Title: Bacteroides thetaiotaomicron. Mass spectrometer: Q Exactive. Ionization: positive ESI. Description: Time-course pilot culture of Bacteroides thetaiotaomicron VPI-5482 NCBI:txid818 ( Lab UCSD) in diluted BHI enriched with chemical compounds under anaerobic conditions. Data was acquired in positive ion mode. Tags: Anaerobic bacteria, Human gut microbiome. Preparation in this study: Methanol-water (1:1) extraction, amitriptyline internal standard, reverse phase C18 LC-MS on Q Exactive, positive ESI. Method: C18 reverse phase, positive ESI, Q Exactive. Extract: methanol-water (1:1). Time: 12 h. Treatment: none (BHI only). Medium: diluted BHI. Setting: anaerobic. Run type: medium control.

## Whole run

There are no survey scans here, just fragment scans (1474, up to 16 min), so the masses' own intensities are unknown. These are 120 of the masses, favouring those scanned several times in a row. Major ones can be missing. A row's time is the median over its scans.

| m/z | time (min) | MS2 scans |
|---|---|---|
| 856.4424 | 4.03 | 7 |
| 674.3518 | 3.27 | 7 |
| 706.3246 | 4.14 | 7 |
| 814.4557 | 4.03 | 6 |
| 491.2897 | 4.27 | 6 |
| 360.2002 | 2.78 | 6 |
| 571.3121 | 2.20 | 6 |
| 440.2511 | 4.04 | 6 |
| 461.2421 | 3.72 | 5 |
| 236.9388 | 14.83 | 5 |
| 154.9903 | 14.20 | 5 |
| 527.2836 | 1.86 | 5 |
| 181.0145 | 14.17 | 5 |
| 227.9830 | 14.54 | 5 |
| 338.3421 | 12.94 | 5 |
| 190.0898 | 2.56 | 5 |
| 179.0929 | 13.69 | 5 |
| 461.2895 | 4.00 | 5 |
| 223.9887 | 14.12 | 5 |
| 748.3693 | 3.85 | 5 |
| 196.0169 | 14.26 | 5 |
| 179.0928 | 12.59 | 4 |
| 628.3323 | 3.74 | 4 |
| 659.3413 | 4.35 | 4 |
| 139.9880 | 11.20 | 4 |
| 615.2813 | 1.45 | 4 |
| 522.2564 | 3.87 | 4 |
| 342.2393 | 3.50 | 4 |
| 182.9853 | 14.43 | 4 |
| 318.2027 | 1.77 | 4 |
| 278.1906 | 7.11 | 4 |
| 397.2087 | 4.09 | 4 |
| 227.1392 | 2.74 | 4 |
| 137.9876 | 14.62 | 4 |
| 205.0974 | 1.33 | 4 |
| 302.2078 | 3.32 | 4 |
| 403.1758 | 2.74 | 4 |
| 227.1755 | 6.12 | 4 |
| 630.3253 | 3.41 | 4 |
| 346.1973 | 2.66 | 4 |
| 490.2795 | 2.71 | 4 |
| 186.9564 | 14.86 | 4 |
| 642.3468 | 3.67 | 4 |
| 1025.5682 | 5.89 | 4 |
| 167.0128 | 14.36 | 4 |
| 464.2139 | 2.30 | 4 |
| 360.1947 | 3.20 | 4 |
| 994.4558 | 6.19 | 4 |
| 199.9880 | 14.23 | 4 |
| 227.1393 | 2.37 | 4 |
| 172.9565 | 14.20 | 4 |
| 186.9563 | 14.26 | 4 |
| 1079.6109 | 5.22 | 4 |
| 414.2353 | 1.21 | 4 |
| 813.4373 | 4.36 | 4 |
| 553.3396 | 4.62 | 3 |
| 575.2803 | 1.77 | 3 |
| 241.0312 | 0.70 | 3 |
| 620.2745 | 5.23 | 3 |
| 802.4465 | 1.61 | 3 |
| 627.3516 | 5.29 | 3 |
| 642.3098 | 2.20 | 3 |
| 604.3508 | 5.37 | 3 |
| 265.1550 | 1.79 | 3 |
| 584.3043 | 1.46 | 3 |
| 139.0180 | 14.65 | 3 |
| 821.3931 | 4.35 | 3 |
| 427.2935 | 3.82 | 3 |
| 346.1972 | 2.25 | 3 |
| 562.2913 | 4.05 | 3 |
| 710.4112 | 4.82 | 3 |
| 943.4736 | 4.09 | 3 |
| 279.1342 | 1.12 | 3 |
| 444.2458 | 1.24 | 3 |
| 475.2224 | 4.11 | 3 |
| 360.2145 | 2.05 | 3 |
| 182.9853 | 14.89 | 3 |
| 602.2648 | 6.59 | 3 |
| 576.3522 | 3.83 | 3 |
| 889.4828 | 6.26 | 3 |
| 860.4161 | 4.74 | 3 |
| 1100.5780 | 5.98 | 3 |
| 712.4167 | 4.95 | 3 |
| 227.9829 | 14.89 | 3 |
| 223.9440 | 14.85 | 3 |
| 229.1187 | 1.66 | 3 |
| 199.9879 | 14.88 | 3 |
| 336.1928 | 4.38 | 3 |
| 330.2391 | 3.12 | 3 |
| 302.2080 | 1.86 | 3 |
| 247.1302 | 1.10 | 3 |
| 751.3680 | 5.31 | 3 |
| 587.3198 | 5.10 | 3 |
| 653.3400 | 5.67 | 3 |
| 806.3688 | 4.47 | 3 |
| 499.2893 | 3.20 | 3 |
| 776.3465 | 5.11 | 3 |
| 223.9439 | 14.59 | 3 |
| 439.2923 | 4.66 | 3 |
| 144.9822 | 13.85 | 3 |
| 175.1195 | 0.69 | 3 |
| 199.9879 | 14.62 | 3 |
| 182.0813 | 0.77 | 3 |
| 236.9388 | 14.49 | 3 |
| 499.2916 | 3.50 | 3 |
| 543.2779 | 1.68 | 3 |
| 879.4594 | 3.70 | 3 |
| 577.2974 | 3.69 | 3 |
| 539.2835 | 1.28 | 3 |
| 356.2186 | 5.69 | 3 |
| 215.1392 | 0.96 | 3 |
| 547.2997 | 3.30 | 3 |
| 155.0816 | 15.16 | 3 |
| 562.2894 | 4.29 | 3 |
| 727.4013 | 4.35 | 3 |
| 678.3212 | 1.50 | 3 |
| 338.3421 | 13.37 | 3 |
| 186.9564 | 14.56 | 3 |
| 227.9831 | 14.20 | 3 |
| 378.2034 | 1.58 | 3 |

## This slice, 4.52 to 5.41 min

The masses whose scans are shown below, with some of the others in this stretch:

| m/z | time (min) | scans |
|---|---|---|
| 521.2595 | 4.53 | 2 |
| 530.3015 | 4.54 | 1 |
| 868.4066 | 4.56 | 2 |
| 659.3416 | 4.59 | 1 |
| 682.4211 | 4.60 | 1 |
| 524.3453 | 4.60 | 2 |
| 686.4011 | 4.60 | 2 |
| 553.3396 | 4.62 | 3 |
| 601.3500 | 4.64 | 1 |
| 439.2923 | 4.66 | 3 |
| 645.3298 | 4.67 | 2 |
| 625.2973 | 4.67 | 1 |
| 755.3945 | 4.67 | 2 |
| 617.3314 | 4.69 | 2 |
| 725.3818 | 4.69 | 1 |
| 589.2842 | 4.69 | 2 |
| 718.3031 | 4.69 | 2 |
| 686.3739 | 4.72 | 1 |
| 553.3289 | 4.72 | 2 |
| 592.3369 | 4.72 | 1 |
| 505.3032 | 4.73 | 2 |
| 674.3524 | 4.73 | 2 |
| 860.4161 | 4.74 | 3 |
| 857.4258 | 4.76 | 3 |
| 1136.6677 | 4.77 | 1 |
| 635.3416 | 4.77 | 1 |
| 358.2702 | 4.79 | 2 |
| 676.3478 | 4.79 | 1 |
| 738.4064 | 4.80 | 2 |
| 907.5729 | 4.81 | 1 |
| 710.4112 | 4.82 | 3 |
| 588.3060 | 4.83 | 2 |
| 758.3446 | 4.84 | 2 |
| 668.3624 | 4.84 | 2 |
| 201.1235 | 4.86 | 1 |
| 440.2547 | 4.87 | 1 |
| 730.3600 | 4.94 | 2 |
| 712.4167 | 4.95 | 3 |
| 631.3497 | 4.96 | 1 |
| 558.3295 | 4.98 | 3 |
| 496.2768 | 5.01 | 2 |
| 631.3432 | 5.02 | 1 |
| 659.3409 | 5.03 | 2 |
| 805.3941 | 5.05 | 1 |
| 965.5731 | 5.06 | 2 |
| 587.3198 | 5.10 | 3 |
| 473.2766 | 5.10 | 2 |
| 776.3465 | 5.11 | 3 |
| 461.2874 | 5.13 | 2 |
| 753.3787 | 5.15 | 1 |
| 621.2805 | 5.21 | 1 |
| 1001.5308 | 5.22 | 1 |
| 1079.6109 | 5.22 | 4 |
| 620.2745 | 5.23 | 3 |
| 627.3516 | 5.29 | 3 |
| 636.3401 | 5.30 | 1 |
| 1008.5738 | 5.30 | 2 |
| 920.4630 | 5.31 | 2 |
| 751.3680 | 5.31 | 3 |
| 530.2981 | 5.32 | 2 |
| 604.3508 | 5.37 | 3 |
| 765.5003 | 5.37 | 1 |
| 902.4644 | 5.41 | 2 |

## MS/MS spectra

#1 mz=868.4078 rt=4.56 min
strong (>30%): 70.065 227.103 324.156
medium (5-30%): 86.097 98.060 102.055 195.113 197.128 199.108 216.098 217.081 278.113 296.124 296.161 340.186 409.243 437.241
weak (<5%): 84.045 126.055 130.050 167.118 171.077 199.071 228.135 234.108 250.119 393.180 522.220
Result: Ion C37H58N9O15+, likely [M+H]+ of C37H57N9O15; structure open. Likely class: Polypeptides.
Fragment ions:
70.065 = C4H8N+
86.097 = C5H12N+
98.060 = C5H8NO+
102.055 = C4H8NO2+
195.113 = C10H15N2O2+
197.128 = C10H17N2O2+
199.108 = C9H15N2O3+
216.098 = C8H14N3O4+
217.081 = C6H11N5O4+•
227.103 = C10H15N2O4+
250.119 = C12H16N3O3+
278.113 = C13H16N3O4+
296.124 = C13H18N3O5+
296.161 = C14H22N3O4+
324.156 = C15H22N3O5+
340.186 = C16H26N3O5+

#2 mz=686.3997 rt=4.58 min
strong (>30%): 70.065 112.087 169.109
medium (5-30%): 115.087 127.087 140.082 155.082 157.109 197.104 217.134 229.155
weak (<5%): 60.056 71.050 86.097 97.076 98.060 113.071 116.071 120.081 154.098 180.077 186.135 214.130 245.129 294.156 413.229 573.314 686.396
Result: Tentatively CCC(C)C(NC(=O)C1CCCN1C(=O)C(Cc1ccccc1)NC(=O)C1CCCN1C(=O)CNC(=O)C(N)CCCNC(=N)N)C(=O)O or a related isomer (C33H51N9O7, [M+H]+). Likely class: Polypeptides.
Fragment ions:
70.065 = C4H8N+
112.087 = C5H10N3+
115.087 = C5H11N2O+
120.081 = C8H10N+
127.087 = C6H11N2O+
140.082 = C6H10N3O+
154.098 = C7H12N3O+
155.082 = C7H11N2O2+
157.109 = C6H13N4O+
169.109 = C7H13N4O+
197.104 = C8H13N4O2+
217.134 = C13H17N2O+
229.155 = C11H21N2O3+
686.396 = C33H52N9O7+ precursor

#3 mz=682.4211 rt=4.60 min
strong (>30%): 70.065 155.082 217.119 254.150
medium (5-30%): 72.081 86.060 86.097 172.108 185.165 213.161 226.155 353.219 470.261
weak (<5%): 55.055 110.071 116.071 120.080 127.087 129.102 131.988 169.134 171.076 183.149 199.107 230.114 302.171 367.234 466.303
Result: Fragments with one fitting formula: 172.108 C7H14N3O2+, 155.082 C7H11N2O2+, 86.097 C5H12N+, 86.060 C4H8NO+, 72.081 C4H10N+, 70.065 C4H8N+. Commonly read as 86.097 (leucine or isoleucine immonium), 70.065 (proline immonium), though other structures fit.

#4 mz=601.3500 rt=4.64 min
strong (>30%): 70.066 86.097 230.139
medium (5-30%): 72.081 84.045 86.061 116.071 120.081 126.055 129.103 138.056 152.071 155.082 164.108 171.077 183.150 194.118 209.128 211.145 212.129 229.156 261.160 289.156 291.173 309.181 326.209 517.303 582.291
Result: Fragments with one fitting formula: 164.108 C10H14NO+, 155.082 C7H11N2O2+, 129.103 C6H13N2O+, 126.055 C6H8NO2+, 120.081 C8H10N+, 116.071 C5H10NO2+, 86.097 C5H12N+, 86.061 C4H8NO+, 84.045 C4H6NO+, 72.081 C4H10N+, 70.066 C4H8N+. Commonly read as 86.097 (leucine or isoleucine immonium), 70.066 (proline immonium), though other structures fit.

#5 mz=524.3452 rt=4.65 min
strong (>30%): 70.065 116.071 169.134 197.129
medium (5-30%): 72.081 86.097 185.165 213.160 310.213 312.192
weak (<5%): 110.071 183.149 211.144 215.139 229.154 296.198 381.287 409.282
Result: Tentatively CC(C)CC(NC(=O)C(N)C(C)C)C(=O)N1CCCC1C(=O)NC(C(=O)N1CCCC1C(=O)O)C(C)C or a related isomer (C26H45N5O6, [M+H]+). Likely class: Polypeptides.
Fragment ions:
70.065 = C4H8N+
72.081 = C4H10N+
86.097 = C5H12N+
116.071 = C5H10NO2+
169.134 = C9H17N2O+
185.165 = C10H21N2O+
197.129 = C10H17N2O2+
213.160 = C11H21N2O2+
310.213 = C16H28N3O3+
312.192 = C15H26N3O4+
409.282 = C21H37N4O4+ (C5H9NO2 lost)

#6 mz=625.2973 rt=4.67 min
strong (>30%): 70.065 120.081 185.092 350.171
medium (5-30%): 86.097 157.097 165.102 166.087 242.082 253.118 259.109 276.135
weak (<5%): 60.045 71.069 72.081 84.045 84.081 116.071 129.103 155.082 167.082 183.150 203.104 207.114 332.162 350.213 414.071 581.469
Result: Tentatively NC(=O)CCC(NC(=O)C(N)Cc1ccccc1)C(=O)N1CCCC1C(=O)NC(CO)C(=O)NC(Cc1ccccc1)C(=O)O or a related isomer (C31H40N6O8, [M+H]+). Likely class: Carboxylic acids and derivatives.
Fragment ions:
70.065 = C4H8N+
86.097 = C5H12N+
120.081 = C8H10N+
129.103 = C6H13N2O+
157.097 = C7H13N2O2+
165.102 = C9H13N2O+
166.087 = C9H12NO2+
167.082 = C8H11N2O2+
185.092 = C8H13N2O3+
253.118 = C12H17N2O4+
276.135 = C14H18N3O3+
350.171 = C17H24N3O5+

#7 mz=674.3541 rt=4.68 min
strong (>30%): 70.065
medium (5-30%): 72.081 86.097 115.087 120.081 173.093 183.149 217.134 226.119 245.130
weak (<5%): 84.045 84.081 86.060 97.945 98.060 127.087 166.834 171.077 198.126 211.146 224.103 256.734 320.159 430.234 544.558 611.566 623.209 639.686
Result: Tentatively CC(C)C(NC(=O)C(CO)NC(=O)C(CCC(N)=O)NC(=O)C1CCCN1C(=O)C1CCCN1C(=O)C(N)Cc1ccccc1)C(=O)O or a related isomer (C32H47N7O9, [M+H]+).
Fragment ions:
70.065 = C4H8N+
72.081 = C4H10N+
84.081 = C5H10N+
86.097 = C5H12N+
115.087 = C5H11N2O+
120.081 = C8H10N+
127.087 = C6H11N2O+
173.093 = C7H13N2O3+
183.149 = C10H19N2O+
217.134 = C13H17N2O+
226.119 = C10H16N3O3+

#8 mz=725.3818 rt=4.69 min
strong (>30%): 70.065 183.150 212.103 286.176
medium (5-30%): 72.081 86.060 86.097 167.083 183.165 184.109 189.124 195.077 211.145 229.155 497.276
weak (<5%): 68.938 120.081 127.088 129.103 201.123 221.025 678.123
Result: Best ion formula, uncertain: C32H53N8O11+.
Fragment ions:
70.065 = C4H8N+
72.081 = C4H10N+
86.060 = C4H8NO+
86.097 = C5H12N+
127.088 = C6H11N2O+
129.103 = C6H13N2O+
183.150 = C10H19N2O+
184.109 = C8H14N3O2+
189.124 = C8H17N2O3+
195.077 = C9H11N2O3+
201.123 = C9H17N2O3+
211.145 = C11H19N2O2+
212.103 = C9H14N3O3+
221.025 = C2H9N2O10+
229.155 = C11H21N2O3+
286.176 = C13H24N3O4+

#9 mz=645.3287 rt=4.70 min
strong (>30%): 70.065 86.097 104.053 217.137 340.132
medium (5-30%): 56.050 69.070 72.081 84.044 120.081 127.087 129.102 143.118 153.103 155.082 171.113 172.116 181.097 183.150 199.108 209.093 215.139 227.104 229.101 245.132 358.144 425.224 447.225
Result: Best ion formula, uncertain: C28H49N6O9S+.
Structure candidates for C28H48N6O9S [M+H]+, most likely first:
CCC(C)C(NC(=O)C(CCSC)NC(=O)C1CCCN1C(=O)C(N)CCC(=O)O)C(=O)NCC(=O)NC(C(=O)O)C(C)C (19%)
something else (81%)
Fragment ions:
56.050 = C3H6N+
69.070 = C5H9+
70.065 = C4H8N+
72.081 = C4H10N+
84.044 = C4H6NO+
86.097 = C5H12N+
104.053 = C4H10NS+
120.081 = C8H10N+
127.087 = C6H11N2O+
129.102 = C6H13N2O+
143.118 = C7H15N2O+
153.103 = C8H13N2O+
155.082 = C7H11N2O2+
171.113 = C8H15N2O2+
172.116 = C9H18NS+
181.097 = C9H13N2O2+
183.150 = C10H19N2O+
199.108 = C9H15N2O3+
209.093 = C10H13N2O3+
215.139 = C10H19N2O3+
217.137 = C10H21N2OS+
227.104 = C11H11N6+
358.144 = C15H24N3O5S+

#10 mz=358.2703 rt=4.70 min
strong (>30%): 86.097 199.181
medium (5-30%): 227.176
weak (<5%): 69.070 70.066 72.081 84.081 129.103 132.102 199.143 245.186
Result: Ion C18H36N3O4+, likely [M+H]+ of C18H35N3O4; structure open.
Structure candidates for C18H35N3O4 [M+H]+, most likely first:
Leu-leu-leu, CC(C)CC(N)C(=O)NC(CC(C)C)C(=O)NC(CC(C)C)C(=O)O (15%)
Ile-Ile-Ile, CCC(C)C(N)C(=O)NC(C(=O)NC(C(=O)O)C(C)CC)C(C)CC (4%)
something else (81%)
Fragment ions:
70.066 = C4H8N+
86.097 = C5H12N+
199.181 = C11H23N2O+ (C7H13NO3 lost)
227.176 = C12H23N2O2+ (C6H13NO2 lost)

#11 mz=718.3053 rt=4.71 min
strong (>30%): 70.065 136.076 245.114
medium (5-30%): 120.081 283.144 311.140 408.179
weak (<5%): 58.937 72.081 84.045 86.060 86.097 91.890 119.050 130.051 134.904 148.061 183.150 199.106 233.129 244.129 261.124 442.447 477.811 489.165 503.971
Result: Fragments with one fitting formula: 136.076 C8H10NO+, 120.081 C8H10N+, 70.065 C4H8N+. Commonly read as 136.076 (tyrosine immonium), 70.065 (proline immonium), though other structures fit.

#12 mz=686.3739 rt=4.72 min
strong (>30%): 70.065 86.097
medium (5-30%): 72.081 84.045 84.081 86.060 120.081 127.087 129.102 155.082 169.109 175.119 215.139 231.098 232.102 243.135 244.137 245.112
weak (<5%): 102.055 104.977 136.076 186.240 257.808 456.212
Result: Best ion formula, uncertain: C30H52N7O11+. Another ion of the same compound would help confirm this.
Fragment ions:
70.065 = C4H8N+
72.081 = C4H10N+
84.045 = C4H6NO+
84.081 = C5H10N+
86.060 = C4H8NO+
86.097 = C5H12N+
120.081 = C8H10N+
127.087 = C6H11N2O+
129.102 = C6H13N2O+
136.076 = C8H10NO+
155.082 = C7H11N2O2+
169.109 = C7H13N4O+
175.119 = C6H15N4O2+
215.139 = C10H19N2O3+
231.098 = C9H15N2O5+

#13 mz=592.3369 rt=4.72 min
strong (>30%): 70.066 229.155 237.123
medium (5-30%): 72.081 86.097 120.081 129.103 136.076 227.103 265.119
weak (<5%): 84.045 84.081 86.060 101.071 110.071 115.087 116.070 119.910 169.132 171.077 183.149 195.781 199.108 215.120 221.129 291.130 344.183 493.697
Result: Ion C29H46N5O8+, likely [M+H]+ of C29H45N5O8; structure open. This scan alone may not settle the call.
Fragment ions:
70.066 = C4H8N+
72.081 = C4H10N+
86.097 = C5H12N+
110.071 = C5H8N3+
120.081 = C8H10N+
129.103 = C6H13N2O+
136.076 = C8H10NO+
227.103 = C10H15N2O4+
229.155 = C11H21N2O3+
237.123 = C12H17N2O3+
265.119 = C13H17N2O4+

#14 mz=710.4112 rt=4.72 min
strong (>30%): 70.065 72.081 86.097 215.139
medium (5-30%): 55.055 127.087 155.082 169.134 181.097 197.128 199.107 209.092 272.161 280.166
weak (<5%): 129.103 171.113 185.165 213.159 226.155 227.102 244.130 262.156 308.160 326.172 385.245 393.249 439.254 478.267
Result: Likely CC(C)CC(NC(=O)C(NC(=O)C1CCCN1C(=O)C(N)CCC(=O)O)C(C)C)C(=O)NCC(=O)N1CCCC1C(=O)NC(C(=O)O)C(C)C or a close isomer (C33H55N7O10, [M+H]+).
Fragment ions:
55.055 = C4H7+
70.065 = C4H8N+
72.081 = C4H10N+
86.097 = C5H12N+
127.087 = C6H11N2O+
155.082 = C7H11N2O2+
169.134 = C9H17N2O+
181.097 = C9H13N2O2+
197.128 = C10H17N2O2+
199.107 = C9H15N2O3+
209.092 = C10H13N2O3+
215.139 = C10H19N2O3+
227.102 = C10H15N2O4+
272.161 = C12H22N3O4+
280.166 = C14H22N3O3+
308.160 = C15H22N3O4+

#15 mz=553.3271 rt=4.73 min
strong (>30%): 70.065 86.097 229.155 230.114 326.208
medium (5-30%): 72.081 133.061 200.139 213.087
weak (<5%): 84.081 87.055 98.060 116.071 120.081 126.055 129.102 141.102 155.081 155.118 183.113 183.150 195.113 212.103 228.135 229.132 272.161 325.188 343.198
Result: Fragments with one fitting formula: 86.097 C5H12N+, 72.081 C4H10N+, 70.065 C4H8N+. Commonly read as 86.097 (leucine or isoleucine immonium), 70.065 (proline immonium), though other structures fit.

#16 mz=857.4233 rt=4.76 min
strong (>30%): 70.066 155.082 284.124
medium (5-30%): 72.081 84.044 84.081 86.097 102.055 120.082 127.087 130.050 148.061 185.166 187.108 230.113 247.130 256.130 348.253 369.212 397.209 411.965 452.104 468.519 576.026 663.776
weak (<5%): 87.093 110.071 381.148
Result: Fragments with one fitting formula: 155.082 C7H11N2O2+, 130.050 C5H8NO3+, 127.087 C6H11N2O+, 102.055 C4H8NO2+, 86.097 C5H12N+, 84.081 C5H10N+, 84.044 C4H6NO+, 72.081 C4H10N+, 70.066 C4H8N+. Commonly read as 86.097 (leucine or isoleucine immonium), 70.066 (proline immonium), though other structures fit.

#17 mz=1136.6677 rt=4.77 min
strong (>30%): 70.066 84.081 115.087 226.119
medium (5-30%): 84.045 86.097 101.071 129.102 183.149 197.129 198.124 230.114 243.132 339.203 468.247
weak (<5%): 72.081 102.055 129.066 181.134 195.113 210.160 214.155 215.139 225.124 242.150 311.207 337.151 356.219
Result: Fragments with one fitting formula: 129.102 C6H13N2O+, 115.087 C5H11N2O+, 101.071 C4H9N2O+, 86.097 C5H12N+, 84.081 C5H10N+, 84.045 C4H6NO+, 70.066 C4H8N+. Commonly read as 84.081 (lysine or pipecolate immonium), 70.066 (proline immonium), though other structures fit.

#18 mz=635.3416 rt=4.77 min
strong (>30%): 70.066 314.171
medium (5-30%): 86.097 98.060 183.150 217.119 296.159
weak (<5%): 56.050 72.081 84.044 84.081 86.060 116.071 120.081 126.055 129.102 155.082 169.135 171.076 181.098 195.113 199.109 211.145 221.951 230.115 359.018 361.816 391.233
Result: Best ion formula, uncertain: C30H47N6O9+.
Fragment ions:
70.066 = C4H8N+
86.097 = C5H12N+
98.060 = C5H8NO+
120.081 = C8H10N+
183.150 = C10H19N2O+
217.119 = C9H17N2O4+
314.171 = C14H24N3O5+

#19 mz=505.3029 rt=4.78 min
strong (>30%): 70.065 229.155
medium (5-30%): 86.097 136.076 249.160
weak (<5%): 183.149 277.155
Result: Tentatively CCC(C)C(NC(=O)C1CCCN1C(=O)C(NC(=O)C(N)Cc1ccc(O)cc1)C(C)CC)C(=O)O or a related isomer (C26H40N4O6, [M+H]+).
Fragment ions:
70.065 = C4H8N+
86.097 = C5H12N+
136.076 = C8H10NO+
229.155 = C11H21N2O3+
249.160 = C14H21N2O2+

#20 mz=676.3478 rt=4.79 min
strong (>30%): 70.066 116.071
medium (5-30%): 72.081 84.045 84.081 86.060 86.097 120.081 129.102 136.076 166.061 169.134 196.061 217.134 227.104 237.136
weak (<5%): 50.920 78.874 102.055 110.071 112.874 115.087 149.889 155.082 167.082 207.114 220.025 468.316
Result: Best ion formula, uncertain: C32H48N7O9+. What was isolated is the M+2 isotope of that ion.

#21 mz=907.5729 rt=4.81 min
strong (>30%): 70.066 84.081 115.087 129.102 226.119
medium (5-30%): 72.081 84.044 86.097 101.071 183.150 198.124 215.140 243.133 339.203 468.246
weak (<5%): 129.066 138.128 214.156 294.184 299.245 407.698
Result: Fragments with one fitting formula: 129.102 C6H13N2O+, 115.087 C5H11N2O+, 101.071 C4H9N2O+, 86.097 C5H12N+, 84.081 C5H10N+, 84.044 C4H6NO+, 72.081 C4H10N+, 70.066 C4H8N+. Commonly read as 84.081 (lysine or pipecolate immonium), 70.066 (proline immonium), though other structures fit.

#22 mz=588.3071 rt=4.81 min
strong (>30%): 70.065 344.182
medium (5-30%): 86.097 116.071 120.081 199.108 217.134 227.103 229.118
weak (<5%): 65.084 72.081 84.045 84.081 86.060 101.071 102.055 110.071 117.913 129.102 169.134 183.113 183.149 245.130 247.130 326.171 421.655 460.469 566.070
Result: Formula candidates: C34H42N3O6+ 0.22. Fragments with one fitting formula: 120.081 C8H10N+, 116.071 C5H10NO2+, 86.097 C5H12N+, 70.065 C4H8N+. Commonly read as 70.065 (proline immonium), though other structures fit.

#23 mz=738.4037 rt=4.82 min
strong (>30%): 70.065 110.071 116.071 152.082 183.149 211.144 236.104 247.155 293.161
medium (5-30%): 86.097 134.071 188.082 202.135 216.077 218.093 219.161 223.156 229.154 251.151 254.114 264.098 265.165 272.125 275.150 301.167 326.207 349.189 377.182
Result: Ion C34H56N7O11+, likely [M+H]+ of C34H55N7O11; structure open.
Structure candidates for C34H55N7O11 [M+H]+, most likely first:
CC(C)CC(NC(=O)C1CCCN1C(=O)C(CC(C)C)NC(=O)C(Cc1cnc[nH]1)NCC(=O)C(O)C(O)C(O)CO)C(=O)N1CCCC1C(=O)O (in silico) (13%)
something else (87%)
Fragment ions:
70.065 = C4H8N+
86.097 = C5H12N+
110.071 = C5H8N3+
116.071 = C5H10NO2+
134.071 = C7H8N3+
152.082 = C7H10N3O+
183.149 = C10H19N2O+
188.082 = C10H10N3O+
202.135 = C14H18O+•
211.144 = C11H19N2O2+
216.077 = C11H10N3O2+
218.093 = C11H12N3O2+
219.161 = C12H19N4+
223.156 = C11H19N4O+
229.154 = C11H21N2O3+
236.104 = C11H14N3O3+
247.155 = C13H19N4O+
251.151 = C12H19N4O2+
254.114 = C11H16N3O4+
264.098 = C12H14N3O4+
272.125 = C11H18N3O5+
301.167 = C16H21N4O2+
377.182 = C18H25N4O5+

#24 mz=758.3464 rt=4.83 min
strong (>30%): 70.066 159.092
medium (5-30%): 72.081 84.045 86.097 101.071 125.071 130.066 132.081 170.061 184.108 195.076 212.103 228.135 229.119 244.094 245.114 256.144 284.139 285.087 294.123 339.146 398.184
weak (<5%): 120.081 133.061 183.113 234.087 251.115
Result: Best ion formula, uncertain: C34H48N9O11+.
Fragment ions:
70.066 = C4H8N+
72.081 = C4H10N+
84.045 = C4H6NO+
86.097 = C5H12N+
101.071 = C4H9N2O+
120.081 = C8H10N+
125.071 = C6H9N2O+
130.066 = C9H8N+
132.081 = C9H10N+
133.061 = C4H9N2O3+
159.092 = C10H11N2+
170.061 = C11H8NO+
183.113 = C9H15N2O2+
184.108 = C8H14N3O2+
195.076 = C9H11N2O3+
212.103 = C9H14N3O3+
228.135 = C10H18N3O3+
234.087 = C11H12N3O3+
256.144 = C15H18N3O+
284.139 = C16H18N3O2+
285.087 = C15H13N2O4+
294.123 = C17H16N3O2+
339.146 = C18H19N4O3+

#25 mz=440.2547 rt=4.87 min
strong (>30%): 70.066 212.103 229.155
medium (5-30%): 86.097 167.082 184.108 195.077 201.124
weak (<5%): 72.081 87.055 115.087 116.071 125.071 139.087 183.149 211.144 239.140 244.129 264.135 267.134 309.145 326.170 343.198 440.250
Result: Formula candidates: C25H34N3O4+ 0.80. The first would be C25H33N3O4 as [M+H]+. If C25H34N3O4+: fragment formulas: 229.155 C11H21N2O3+, 212.103 C9H14N3O3+, 201.124 C9H17N2O3+, 195.077 C9H11N2O3+, 184.108 C8H14N3O2+, 167.082 C8H11N2O2+, 125.071 C6H9N2O+, 86.097 C5H12N+, 70.066 C4H8N+.

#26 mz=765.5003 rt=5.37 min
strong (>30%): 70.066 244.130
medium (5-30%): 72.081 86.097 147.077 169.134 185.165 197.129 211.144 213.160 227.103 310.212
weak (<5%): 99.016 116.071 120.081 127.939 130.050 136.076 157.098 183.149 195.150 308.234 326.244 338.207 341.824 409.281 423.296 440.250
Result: Fragments with one fitting formula: 169.134 C9H17N2O+, 147.077 C5H11N2O3+, 86.097 C5H12N+, 72.081 C4H10N+, 70.066 C4H8N+. Commonly read as 86.097 (leucine or isoleucine immonium), 70.066 (proline immonium), though other structures fit.

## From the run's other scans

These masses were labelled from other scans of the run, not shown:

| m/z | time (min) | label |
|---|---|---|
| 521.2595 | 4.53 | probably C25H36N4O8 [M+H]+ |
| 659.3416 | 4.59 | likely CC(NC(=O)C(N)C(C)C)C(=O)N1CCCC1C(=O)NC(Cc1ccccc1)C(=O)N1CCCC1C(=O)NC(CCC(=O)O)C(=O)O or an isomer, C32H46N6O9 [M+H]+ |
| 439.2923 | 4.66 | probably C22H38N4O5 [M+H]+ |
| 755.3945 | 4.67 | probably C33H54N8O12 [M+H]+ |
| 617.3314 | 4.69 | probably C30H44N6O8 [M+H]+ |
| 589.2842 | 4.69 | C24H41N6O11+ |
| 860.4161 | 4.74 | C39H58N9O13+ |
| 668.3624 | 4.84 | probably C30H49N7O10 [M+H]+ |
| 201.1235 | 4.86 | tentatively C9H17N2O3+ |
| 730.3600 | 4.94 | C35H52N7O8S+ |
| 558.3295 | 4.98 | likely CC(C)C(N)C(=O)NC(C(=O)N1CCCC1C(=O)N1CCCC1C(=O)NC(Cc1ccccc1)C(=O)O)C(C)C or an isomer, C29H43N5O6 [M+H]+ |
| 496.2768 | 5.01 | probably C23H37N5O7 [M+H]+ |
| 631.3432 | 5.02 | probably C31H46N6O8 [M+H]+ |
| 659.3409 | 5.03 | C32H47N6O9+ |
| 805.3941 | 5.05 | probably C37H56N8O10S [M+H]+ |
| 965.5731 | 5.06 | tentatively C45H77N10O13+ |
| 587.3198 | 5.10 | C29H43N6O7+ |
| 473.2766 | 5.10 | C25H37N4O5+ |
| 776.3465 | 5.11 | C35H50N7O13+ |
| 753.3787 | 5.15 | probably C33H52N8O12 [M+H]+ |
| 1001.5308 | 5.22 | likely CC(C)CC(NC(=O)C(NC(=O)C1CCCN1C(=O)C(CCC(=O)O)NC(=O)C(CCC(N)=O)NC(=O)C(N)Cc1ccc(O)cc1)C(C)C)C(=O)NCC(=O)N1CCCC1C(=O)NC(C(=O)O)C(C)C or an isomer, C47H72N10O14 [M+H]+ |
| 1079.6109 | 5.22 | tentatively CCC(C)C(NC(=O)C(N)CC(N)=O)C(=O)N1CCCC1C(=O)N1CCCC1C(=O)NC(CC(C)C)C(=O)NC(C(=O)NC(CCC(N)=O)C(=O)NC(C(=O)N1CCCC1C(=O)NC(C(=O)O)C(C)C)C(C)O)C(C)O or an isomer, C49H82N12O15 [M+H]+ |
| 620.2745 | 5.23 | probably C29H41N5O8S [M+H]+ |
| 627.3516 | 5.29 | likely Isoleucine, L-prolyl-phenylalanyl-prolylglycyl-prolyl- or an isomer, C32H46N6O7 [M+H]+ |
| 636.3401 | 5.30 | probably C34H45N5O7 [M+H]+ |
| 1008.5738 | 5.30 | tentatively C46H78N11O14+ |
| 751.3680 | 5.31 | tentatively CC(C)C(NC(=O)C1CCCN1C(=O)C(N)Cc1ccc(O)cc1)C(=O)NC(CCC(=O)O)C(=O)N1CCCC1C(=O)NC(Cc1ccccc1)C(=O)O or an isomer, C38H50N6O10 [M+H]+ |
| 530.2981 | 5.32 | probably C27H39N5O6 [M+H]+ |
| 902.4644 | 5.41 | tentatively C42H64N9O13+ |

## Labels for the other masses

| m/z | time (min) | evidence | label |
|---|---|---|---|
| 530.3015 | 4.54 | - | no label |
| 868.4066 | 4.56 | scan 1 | probably C37H57N9O15 [M+H]+ |
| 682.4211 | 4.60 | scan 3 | no label |
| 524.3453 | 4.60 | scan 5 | tentatively CC(C)CC(NC(=O)C(N)C(C)C)C(=O)N1CCCC1C(=O)NC(C(=O)N1CCCC1C(=O)O)C(C)C or an isomer, C26H45N5O6 [M+H]+ |
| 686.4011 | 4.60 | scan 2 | tentatively CCC(C)C(NC(=O)C1CCCN1C(=O)C(Cc1ccccc1)NC(=O)C1CCCN1C(=O)CNC(=O)C(N)CCCNC(=N)N)C(=O)O or an isomer, C33H51N9O7 [M+H]+ |
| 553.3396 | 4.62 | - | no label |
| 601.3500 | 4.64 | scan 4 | no label |
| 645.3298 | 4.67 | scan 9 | tentatively C28H49N6O9S+ |
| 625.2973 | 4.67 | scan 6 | tentatively NC(=O)CCC(NC(=O)C(N)Cc1ccccc1)C(=O)N1CCCC1C(=O)NC(CO)C(=O)NC(Cc1ccccc1)C(=O)O or an isomer, C31H40N6O8 [M+H]+ |
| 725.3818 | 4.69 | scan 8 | tentatively C32H53N8O11+ |
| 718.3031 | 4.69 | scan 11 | no label |
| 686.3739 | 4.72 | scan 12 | tentatively C30H52N7O11+ |
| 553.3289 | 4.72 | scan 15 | no label |
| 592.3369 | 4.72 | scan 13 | probably C29H45N5O8 [M+H]+ |
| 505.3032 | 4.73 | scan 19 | tentatively CCC(C)C(NC(=O)C1CCCN1C(=O)C(NC(=O)C(N)Cc1ccc(O)cc1)C(C)CC)C(=O)O or an isomer, C26H40N4O6 [M+H]+ |
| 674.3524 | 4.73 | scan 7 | tentatively CC(C)C(NC(=O)C(CO)NC(=O)C(CCC(N)=O)NC(=O)C1CCCN1C(=O)C1CCCN1C(=O)C(N)Cc1ccccc1)C(=O)O or an isomer, C32H47N7O9 [M+H]+ |
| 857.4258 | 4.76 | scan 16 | no label |
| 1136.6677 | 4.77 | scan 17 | no label |
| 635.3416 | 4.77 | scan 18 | tentatively C30H47N6O9+ |
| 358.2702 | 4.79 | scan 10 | probably C18H35N3O4 [M+H]+ |
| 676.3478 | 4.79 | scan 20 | perhaps an isotope peak of C32H48N7O9+ |
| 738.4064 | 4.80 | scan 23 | probably C34H55N7O11 [M+H]+ |
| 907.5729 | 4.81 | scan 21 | no label |
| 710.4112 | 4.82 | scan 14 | likely CC(C)CC(NC(=O)C(NC(=O)C1CCCN1C(=O)C(N)CCC(=O)O)C(C)C)C(=O)NCC(=O)N1CCCC1C(=O)NC(C(=O)O)C(C)C or an isomer, C33H55N7O10 [M+H]+ |
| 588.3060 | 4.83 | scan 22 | no label |
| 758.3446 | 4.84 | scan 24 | tentatively C34H48N9O11+ |
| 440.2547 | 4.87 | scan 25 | no label |
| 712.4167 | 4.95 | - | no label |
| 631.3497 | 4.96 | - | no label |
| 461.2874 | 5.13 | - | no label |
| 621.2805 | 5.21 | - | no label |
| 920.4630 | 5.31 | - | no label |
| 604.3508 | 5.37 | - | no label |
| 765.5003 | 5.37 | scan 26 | no label |